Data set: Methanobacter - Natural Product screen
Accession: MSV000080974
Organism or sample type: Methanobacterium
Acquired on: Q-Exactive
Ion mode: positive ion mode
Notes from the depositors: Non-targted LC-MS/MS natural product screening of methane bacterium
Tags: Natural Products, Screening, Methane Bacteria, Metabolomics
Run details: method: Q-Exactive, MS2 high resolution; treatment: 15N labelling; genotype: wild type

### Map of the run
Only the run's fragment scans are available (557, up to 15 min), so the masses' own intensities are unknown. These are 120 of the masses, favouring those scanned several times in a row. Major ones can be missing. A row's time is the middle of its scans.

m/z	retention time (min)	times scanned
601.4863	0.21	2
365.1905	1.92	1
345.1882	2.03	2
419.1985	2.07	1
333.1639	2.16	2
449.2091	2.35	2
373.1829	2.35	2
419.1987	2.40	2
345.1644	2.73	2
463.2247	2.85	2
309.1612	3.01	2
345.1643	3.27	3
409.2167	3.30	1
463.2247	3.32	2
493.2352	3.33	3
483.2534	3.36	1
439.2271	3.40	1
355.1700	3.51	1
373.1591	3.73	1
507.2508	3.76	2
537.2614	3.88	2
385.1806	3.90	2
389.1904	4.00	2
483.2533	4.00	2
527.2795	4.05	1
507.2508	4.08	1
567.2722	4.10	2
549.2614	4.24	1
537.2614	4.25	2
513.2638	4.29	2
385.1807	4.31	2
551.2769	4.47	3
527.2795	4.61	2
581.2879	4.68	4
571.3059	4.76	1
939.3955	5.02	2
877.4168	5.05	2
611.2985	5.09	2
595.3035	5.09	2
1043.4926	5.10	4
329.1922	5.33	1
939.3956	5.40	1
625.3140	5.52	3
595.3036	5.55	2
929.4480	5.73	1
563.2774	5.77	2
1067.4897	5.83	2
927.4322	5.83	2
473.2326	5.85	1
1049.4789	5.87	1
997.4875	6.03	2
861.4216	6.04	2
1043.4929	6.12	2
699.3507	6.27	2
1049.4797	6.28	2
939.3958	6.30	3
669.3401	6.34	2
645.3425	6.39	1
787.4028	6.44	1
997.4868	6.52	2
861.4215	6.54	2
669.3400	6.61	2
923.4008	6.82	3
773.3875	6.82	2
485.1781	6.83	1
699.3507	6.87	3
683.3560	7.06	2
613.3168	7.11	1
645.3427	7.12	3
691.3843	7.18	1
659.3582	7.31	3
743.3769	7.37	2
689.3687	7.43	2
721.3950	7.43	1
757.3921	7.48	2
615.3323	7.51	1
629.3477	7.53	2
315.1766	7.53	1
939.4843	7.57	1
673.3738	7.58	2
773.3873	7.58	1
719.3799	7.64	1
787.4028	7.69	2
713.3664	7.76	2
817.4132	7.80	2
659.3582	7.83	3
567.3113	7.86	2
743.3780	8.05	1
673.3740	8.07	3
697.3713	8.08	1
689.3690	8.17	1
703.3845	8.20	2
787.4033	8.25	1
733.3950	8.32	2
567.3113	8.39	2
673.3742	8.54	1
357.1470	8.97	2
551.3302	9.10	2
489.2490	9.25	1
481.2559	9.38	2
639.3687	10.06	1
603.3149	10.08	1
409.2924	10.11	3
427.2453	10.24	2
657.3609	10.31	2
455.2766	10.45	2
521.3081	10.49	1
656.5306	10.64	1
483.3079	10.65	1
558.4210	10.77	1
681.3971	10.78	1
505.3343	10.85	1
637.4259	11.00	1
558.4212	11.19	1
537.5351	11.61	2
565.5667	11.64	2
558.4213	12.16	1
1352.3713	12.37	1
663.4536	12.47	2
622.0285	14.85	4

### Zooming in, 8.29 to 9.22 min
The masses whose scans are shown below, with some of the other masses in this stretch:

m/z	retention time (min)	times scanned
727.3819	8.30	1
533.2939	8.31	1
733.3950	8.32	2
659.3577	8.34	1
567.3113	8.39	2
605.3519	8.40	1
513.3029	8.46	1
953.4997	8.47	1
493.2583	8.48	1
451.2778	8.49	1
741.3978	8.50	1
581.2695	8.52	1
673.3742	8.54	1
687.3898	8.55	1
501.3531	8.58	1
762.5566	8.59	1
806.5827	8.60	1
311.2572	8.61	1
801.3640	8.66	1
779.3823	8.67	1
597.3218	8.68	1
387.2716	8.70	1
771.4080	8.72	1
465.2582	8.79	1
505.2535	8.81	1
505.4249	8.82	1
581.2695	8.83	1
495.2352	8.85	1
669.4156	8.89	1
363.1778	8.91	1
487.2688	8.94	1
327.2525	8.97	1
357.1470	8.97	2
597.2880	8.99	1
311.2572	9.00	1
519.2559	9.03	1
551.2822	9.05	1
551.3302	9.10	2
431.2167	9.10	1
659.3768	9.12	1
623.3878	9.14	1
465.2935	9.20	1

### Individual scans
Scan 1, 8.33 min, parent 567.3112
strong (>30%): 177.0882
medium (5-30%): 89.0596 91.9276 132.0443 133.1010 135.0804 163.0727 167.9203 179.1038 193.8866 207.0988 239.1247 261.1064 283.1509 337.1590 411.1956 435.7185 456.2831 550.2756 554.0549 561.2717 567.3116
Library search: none. No formula scored well. Fragments with one fitting formula: 133.1010 C10H13+, 89.0596 C4H9O2+.

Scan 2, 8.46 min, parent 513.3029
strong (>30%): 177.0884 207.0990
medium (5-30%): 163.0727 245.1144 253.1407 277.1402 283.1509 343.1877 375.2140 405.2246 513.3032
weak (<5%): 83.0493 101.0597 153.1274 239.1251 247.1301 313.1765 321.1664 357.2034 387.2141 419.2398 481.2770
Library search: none. Candidate ion formulas, none certain: C25H46NaO9+ 0.10.

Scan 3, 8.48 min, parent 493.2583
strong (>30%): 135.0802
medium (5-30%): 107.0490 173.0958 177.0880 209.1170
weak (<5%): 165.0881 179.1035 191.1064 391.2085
Composition C30H37O6+; not identified further. Estimated probability 0.99. Likely class: Benzene and substituted derivatives.
Fragment ions: m/z 209.1170 C12H17O3+; m/z 173.0958 C12H13O+; m/z 135.0802 C9H11O+; m/z 107.0490 C7H7O+

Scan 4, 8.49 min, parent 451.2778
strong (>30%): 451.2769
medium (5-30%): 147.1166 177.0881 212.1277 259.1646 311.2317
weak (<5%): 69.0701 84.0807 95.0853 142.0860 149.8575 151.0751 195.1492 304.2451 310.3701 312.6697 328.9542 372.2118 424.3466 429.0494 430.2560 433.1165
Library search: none. No formula scored well. Fragments with one fitting formula: 147.1166 C11H15+, 95.0853 C7H11+, 84.0807 C5H10N+, 69.0701 C5H9+. Possible markers: 84.0807 (lysine or pipecolate immonium).

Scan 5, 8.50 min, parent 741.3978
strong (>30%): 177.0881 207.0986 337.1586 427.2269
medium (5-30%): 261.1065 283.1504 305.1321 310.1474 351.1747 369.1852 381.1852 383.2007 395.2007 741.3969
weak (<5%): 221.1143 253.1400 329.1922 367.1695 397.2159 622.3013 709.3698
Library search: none. Candidate ion formulas, none certain: C33H61N2O16+ 0.08.

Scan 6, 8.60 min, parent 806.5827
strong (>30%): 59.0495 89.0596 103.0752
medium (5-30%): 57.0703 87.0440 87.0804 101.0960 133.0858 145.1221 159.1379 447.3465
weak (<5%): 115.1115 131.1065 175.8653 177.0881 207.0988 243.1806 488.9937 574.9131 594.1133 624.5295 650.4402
C39H84NO15+; most likely C39H80O15 as [M+NH4]+. No structure assigned. Estimated probability 0.75. Likely class: Organooxygen compounds.
Fragment ions: m/z 159.1379 C9H19O2+; m/z 145.1221 C8H17O2+; m/z 133.0858 C6H13O3+; m/z 115.1115 C7H15O+; m/z 103.0752 C5H11O2+; m/z 101.0960 C6H13O+; m/z 89.0596 C4H9O2+; m/z 87.0804 C5H11O+; m/z 87.0440 C4H7O2+; m/z 59.0495 C3H7O+; m/z 57.0703 C4H9+

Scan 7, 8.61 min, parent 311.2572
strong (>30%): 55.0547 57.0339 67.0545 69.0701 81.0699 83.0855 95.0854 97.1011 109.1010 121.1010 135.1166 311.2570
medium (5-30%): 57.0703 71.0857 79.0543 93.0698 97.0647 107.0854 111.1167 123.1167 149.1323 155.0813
Tentatively the lipid MG 16:1 (C19H36O4, [M+H-H2O]+). Estimated probability 0.53.
Fragment ions: m/z 311.2570 C19H35O3+ precursor; m/z 149.1323 C11H17+; m/z 135.1166 C10H15+; m/z 123.1167 C9H15+; m/z 121.1010 C9H13+; m/z 111.1167 C8H15+; m/z 109.1010 C8H13+; m/z 107.0854 C8H11+; m/z 97.1011 C7H13+; m/z 97.0647 C6H9O+; m/z 95.0854 C7H11+; m/z 93.0698 C7H9+; m/z 83.0855 C6H11+; m/z 81.0699 C6H9+; m/z 79.0543 C6H7+; m/z 71.0857 C5H11+; m/z 69.0701 C5H9+; m/z 67.0545 C5H7+; m/z 57.0703 C4H9+; m/z 57.0339 C3H5O+; m/z 55.0547 C4H7+

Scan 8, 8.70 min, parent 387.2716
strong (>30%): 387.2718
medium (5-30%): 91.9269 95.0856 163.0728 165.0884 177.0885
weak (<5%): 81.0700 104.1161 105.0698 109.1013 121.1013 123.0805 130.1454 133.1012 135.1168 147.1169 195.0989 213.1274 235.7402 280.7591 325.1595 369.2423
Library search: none. No formula scored well. Fragments with one fitting formula: 147.1169 C11H15+, 135.1168 C10H15+, 133.1012 C10H13+, 121.1013 C9H13+, 109.1013 C8H13+, 105.0698 C8H9+, 95.0856 C7H11+, 81.0700 C6H9+.

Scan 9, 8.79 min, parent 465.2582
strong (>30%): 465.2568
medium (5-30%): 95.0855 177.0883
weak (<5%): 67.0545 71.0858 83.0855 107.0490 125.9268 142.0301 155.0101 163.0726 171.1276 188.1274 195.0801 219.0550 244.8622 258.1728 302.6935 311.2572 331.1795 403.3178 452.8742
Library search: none. No formula scored well. Fragments with one fitting formula: 95.0855 C7H11+, 83.0855 C6H11+, 71.0858 C5H11+, 67.0545 C5H7+.

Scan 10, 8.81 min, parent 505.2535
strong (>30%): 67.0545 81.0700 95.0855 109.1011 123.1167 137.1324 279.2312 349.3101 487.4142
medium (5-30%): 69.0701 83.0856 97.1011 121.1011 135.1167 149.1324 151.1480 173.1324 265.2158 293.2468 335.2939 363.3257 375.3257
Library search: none. Candidate ion formulas, none certain: C24H42O9P+ 0.17. Fragments with one fitting formula: 173.1324 C13H17+, 151.1480 C11H19+, 149.1324 C11H17+, 137.1324 C10H17+, 135.1167 C10H15+, 123.1167 C9H15+, 121.1011 C9H13+, 109.1011 C8H13+, 97.1011 C7H13+, 95.0855 C7H11+, 83.0856 C6H11+, 81.0700 C6H9+, 69.0701 C5H9+, 67.0545 C5H7+.

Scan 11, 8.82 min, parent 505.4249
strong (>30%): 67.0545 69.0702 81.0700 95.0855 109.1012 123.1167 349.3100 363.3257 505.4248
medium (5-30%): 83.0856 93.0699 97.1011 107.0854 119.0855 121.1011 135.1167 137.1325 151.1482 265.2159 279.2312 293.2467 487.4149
Composition C32H57O4+; not identified further. Estimated probability 0.94. Likely class: Fatty Acyls.
Fragment ions: m/z 505.4248 C32H57O4+ precursor; m/z 487.4149 C32H55O3+; m/z 363.3257 C24H43O2+; m/z 349.3100 C23H41O2+; m/z 293.2467 C19H33O2+; m/z 279.2312 C18H31O2+; m/z 265.2159 C17H29O2+; m/z 151.1482 C11H19+; m/z 137.1325 C10H17+; m/z 135.1167 C10H15+; m/z 123.1167 C9H15+; m/z 121.1011 C9H13+; m/z 119.0855 C9H11+; m/z 109.1012 C8H13+; m/z 107.0854 C8H11+; m/z 97.1011 C7H13+; m/z 95.0855 C7H11+; m/z 93.0699 C7H9+; m/z 83.0856 C6H11+; m/z 81.0700 C6H9+; m/z 69.0702 C5H9+; m/z 67.0545 C5H7+

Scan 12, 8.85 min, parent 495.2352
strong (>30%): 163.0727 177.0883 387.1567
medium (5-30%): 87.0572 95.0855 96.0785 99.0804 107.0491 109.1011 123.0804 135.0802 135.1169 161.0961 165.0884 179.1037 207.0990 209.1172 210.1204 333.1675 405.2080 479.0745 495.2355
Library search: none. Candidate ion formulas, none certain: C27H36NaO7+ 0.12. Fragments with one fitting formula: 135.1169 C10H15+, 109.1011 C8H13+, 95.0855 C7H11+.

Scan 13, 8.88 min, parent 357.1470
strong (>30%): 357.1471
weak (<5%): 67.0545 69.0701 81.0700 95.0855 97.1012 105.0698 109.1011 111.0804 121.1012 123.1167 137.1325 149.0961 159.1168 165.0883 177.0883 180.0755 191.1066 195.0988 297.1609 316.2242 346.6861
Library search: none. No formula scored well. Fragments with one fitting formula: 159.1168 C12H15+, 137.1325 C10H17+, 123.1167 C9H15+, 121.1012 C9H13+, 109.1011 C8H13+, 105.0698 C8H9+, 97.1012 C7H13+, 95.0855 C7H11+, 81.0700 C6H9+, 69.0701 C5H9+, 67.0545 C5H7+.

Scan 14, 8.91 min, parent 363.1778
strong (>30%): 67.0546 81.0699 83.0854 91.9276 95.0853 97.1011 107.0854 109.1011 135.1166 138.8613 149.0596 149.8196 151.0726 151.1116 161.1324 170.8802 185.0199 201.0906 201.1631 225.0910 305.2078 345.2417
Best ion formula, uncertain: C18H28NaO6+. This spectrum alone may not be enough to confirm it. Estimated probability 0.66.
Fragment ions: m/z 225.0910 C15H13O2+; m/z 201.1631 C15H21+; m/z 161.1324 C12H17+; m/z 151.1116 C10H15O+; m/z 151.0726 C7H12NaO2+; m/z 149.0596 C9H9O2+; m/z 135.1166 C10H15+; m/z 109.1011 C8H13+; m/z 107.0854 C8H11+; m/z 97.1011 C7H13+; m/z 95.0853 C7H11+; m/z 83.0854 C6H11+; m/z 81.0699 C6H9+; m/z 67.0546 C5H7+

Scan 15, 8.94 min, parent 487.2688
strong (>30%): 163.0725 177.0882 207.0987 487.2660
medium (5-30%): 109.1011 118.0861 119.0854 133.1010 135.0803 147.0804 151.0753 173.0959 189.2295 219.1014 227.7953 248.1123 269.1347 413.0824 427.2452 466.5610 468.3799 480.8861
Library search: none. No formula scored well. Fragments with one fitting formula: 133.1010 C10H13+, 119.0854 C9H11+, 118.0861 C5H12NO2+, 109.1011 C8H13+.

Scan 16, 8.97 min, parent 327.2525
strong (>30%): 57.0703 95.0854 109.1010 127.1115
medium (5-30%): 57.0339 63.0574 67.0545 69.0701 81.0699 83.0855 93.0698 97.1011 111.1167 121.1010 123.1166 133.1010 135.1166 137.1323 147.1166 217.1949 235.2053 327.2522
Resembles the [M+H-H2O]+ spectrum of MG 14:0 (m/z 285.2424); the precursor differs by +C2H2O. 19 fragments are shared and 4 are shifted. Ion formula C19H35O4+. The link is tentative.
Fragment ions: m/z 327.2522 C19H35O4+ precursor; m/z 235.2053 C16H27O+; m/z 137.1323 C10H17+; m/z 127.1115 C8H15O+; m/z 123.1166 C9H15+; m/z 121.1010 C9H13+; m/z 111.1167 C8H15+; m/z 109.1010 C8H13+; m/z 97.1011 C7H13+; m/z 95.0854 C7H11+; m/z 93.0698 C7H9+; m/z 83.0855 C6H11+; m/z 81.0699 C6H9+; m/z 69.0701 C5H9+; m/z 67.0545 C5H7+; m/z 57.0703 C4H9+; m/z 57.0339 C3H5O+

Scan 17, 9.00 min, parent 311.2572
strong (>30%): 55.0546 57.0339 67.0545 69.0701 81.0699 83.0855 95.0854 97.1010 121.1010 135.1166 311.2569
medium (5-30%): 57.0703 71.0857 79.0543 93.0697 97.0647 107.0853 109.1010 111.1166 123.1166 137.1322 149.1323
Tentatively the lipid MG 16:1 (C19H36O4, [M+H-H2O]+). Estimated probability 0.53.
Fragment ions: m/z 311.2569 C19H35O3+ precursor; m/z 149.1323 C11H17+; m/z 137.1322 C10H17+; m/z 135.1166 C10H15+; m/z 123.1166 C9H15+; m/z 121.1010 C9H13+; m/z 111.1166 C8H15+; m/z 109.1010 C8H13+; m/z 107.0853 C8H11+; m/z 97.1010 C7H13+; m/z 97.0647 C6H9O+; m/z 95.0854 C7H11+; m/z 93.0697 C7H9+; m/z 83.0855 C6H11+; m/z 81.0699 C6H9+; m/z 79.0543 C6H7+; m/z 71.0857 C5H11+; m/z 69.0701 C5H9+; m/z 67.0545 C5H7+; m/z 57.0703 C4H9+; m/z 57.0339 C3H5O+; m/z 55.0546 C4H7+

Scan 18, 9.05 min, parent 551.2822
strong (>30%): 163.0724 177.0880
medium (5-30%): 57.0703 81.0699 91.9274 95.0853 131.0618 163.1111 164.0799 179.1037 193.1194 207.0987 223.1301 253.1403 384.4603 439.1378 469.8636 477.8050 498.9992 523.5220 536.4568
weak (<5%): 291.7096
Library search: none. Candidate ion formulas, none certain: C27H44NaO10+ 0.13. Fragments with one fitting formula: 95.0853 C7H11+, 81.0699 C6H9+, 57.0703 C4H9+.

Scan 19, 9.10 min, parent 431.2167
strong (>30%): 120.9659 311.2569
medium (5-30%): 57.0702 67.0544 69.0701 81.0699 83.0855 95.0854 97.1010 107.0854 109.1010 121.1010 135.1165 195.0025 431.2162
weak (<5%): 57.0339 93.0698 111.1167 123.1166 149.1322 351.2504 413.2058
C19H37NaO7P+; most likely C19H37O7P as [M+Na]+. No structure assigned. Estimated probability 0.99. Likely class: Glycerophospholipids.
Fragment ions: m/z 431.2162 C19H37NaO7P+ precursor; m/z 413.2058 C19H35NaO6P+; m/z 351.2504 C19H36NaO4+; m/z 311.2569 C17H36NaO3+; m/z 195.0025 C3H9NaO6P+; m/z 149.1322 C11H17+; m/z 135.1165 C10H15+; m/z 123.1166 C9H15+; m/z 121.1010 C9H13+; m/z 111.1167 C8H15+; m/z 109.1010 C8H13+; m/z 107.0854 C8H11+; m/z 97.1010 C7H13+; m/z 95.0854 C7H11+; m/z 83.0855 C6H11+; m/z 81.0699 C6H9+; m/z 69.0701 C5H9+; m/z 67.0544 C5H7+; m/z 57.0702 C4H9+; m/z 57.0339 C3H5O+

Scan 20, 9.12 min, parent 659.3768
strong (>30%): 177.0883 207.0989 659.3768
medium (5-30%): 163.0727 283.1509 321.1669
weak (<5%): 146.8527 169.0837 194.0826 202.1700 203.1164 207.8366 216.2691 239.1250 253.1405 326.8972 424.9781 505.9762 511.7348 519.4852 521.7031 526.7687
Best ion formula, uncertain: C35H56NaO10+. Estimated probability 0.65.
Fragment ions: m/z 659.3768 C35H56NaO10+ precursor; m/z 321.1669 C16H26NaO5+; m/z 283.1509 C13H24NaO5+; m/z 253.1405 C12H22NaO4+; m/z 239.1250 C11H20NaO4+; m/z 169.0837 C7H14NaO3+; m/z 163.0727 C8H12NaO2+

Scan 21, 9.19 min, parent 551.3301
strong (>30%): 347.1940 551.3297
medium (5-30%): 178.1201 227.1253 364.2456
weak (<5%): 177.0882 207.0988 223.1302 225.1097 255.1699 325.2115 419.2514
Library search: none. Candidate ion formulas, none certain: C27H48N2NaO8+ 0.11.

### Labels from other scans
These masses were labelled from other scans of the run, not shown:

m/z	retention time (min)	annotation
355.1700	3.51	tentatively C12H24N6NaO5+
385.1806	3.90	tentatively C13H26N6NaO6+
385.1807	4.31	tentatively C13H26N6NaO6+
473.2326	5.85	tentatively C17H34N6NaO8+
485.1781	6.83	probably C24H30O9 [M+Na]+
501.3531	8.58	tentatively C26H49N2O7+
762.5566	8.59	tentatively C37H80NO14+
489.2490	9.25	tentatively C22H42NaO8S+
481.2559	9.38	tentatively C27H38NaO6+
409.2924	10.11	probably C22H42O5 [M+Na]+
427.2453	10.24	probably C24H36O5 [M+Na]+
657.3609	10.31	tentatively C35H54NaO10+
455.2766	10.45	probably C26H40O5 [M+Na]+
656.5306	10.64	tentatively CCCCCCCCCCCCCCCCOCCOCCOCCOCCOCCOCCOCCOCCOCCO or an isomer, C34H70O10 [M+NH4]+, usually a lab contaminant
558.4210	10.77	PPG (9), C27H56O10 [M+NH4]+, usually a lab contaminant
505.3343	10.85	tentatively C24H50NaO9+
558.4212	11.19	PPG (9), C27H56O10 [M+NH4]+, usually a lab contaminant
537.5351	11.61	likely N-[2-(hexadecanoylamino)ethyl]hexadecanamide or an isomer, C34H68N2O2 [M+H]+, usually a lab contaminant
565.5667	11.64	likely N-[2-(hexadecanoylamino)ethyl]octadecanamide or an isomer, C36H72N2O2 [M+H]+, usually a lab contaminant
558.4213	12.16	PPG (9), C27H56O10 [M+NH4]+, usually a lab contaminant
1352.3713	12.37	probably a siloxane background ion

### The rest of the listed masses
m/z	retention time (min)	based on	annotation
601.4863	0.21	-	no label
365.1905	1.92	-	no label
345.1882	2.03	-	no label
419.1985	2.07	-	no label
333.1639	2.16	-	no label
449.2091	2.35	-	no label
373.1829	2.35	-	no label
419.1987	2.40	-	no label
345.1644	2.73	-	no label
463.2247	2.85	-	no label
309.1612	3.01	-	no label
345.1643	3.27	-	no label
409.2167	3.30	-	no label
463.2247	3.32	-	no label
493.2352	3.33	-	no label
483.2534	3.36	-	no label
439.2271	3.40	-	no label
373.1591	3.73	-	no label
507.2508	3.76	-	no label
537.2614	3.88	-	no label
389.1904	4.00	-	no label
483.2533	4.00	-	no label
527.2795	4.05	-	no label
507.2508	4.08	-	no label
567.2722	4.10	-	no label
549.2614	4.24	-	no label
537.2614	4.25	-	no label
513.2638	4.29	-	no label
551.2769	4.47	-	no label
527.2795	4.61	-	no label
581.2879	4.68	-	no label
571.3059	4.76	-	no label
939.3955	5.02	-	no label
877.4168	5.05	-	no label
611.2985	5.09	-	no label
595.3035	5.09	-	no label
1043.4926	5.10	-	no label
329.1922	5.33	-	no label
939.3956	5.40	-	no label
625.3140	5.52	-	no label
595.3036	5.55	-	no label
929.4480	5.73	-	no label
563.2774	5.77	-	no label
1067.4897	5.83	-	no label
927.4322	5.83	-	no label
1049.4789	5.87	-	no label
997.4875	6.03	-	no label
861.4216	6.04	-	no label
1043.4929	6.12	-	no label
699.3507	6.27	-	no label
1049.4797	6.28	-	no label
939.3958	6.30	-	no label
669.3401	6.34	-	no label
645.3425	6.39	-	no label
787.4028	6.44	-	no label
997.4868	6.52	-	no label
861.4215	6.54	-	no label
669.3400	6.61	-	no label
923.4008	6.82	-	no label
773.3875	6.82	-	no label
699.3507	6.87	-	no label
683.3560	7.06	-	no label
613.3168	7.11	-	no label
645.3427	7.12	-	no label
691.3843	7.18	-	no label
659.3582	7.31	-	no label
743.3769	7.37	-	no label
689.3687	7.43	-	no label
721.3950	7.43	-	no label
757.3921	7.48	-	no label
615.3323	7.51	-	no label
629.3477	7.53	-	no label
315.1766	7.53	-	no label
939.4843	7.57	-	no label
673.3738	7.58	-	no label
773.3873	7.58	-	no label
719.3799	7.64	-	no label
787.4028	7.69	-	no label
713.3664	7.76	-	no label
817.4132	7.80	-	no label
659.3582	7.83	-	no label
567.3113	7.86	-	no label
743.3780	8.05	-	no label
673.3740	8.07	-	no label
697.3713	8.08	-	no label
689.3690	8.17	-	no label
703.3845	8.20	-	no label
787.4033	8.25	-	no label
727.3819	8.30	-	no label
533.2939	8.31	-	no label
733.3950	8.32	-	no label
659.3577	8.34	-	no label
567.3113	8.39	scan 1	no label
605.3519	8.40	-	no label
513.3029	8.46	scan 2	no label
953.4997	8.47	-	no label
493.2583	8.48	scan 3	C30H37O6+
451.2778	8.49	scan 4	no label
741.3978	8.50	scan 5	no label
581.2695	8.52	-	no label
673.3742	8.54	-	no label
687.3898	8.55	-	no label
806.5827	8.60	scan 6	probably C39H80O15 [M+NH4]+
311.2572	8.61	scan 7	tentatively MG 16:1, C19H36O4 [M+H-H2O]+
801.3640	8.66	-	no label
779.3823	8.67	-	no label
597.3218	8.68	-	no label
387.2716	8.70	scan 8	no label
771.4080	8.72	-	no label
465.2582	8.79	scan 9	no label
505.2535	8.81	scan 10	no label
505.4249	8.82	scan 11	C32H57O4+
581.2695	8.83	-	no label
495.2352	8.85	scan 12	no label
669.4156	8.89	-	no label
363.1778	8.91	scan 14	tentatively C18H28NaO6+
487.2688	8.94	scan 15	no label
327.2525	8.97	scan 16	C19H35O4+
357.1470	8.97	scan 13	no label
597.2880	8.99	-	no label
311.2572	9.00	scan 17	tentatively MG 16:1, C19H36O4 [M+H-H2O]+
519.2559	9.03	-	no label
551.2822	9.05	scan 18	no label
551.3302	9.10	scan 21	no label
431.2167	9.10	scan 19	probably C19H37O7P [M+Na]+
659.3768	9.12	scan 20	tentatively C35H56NaO10+
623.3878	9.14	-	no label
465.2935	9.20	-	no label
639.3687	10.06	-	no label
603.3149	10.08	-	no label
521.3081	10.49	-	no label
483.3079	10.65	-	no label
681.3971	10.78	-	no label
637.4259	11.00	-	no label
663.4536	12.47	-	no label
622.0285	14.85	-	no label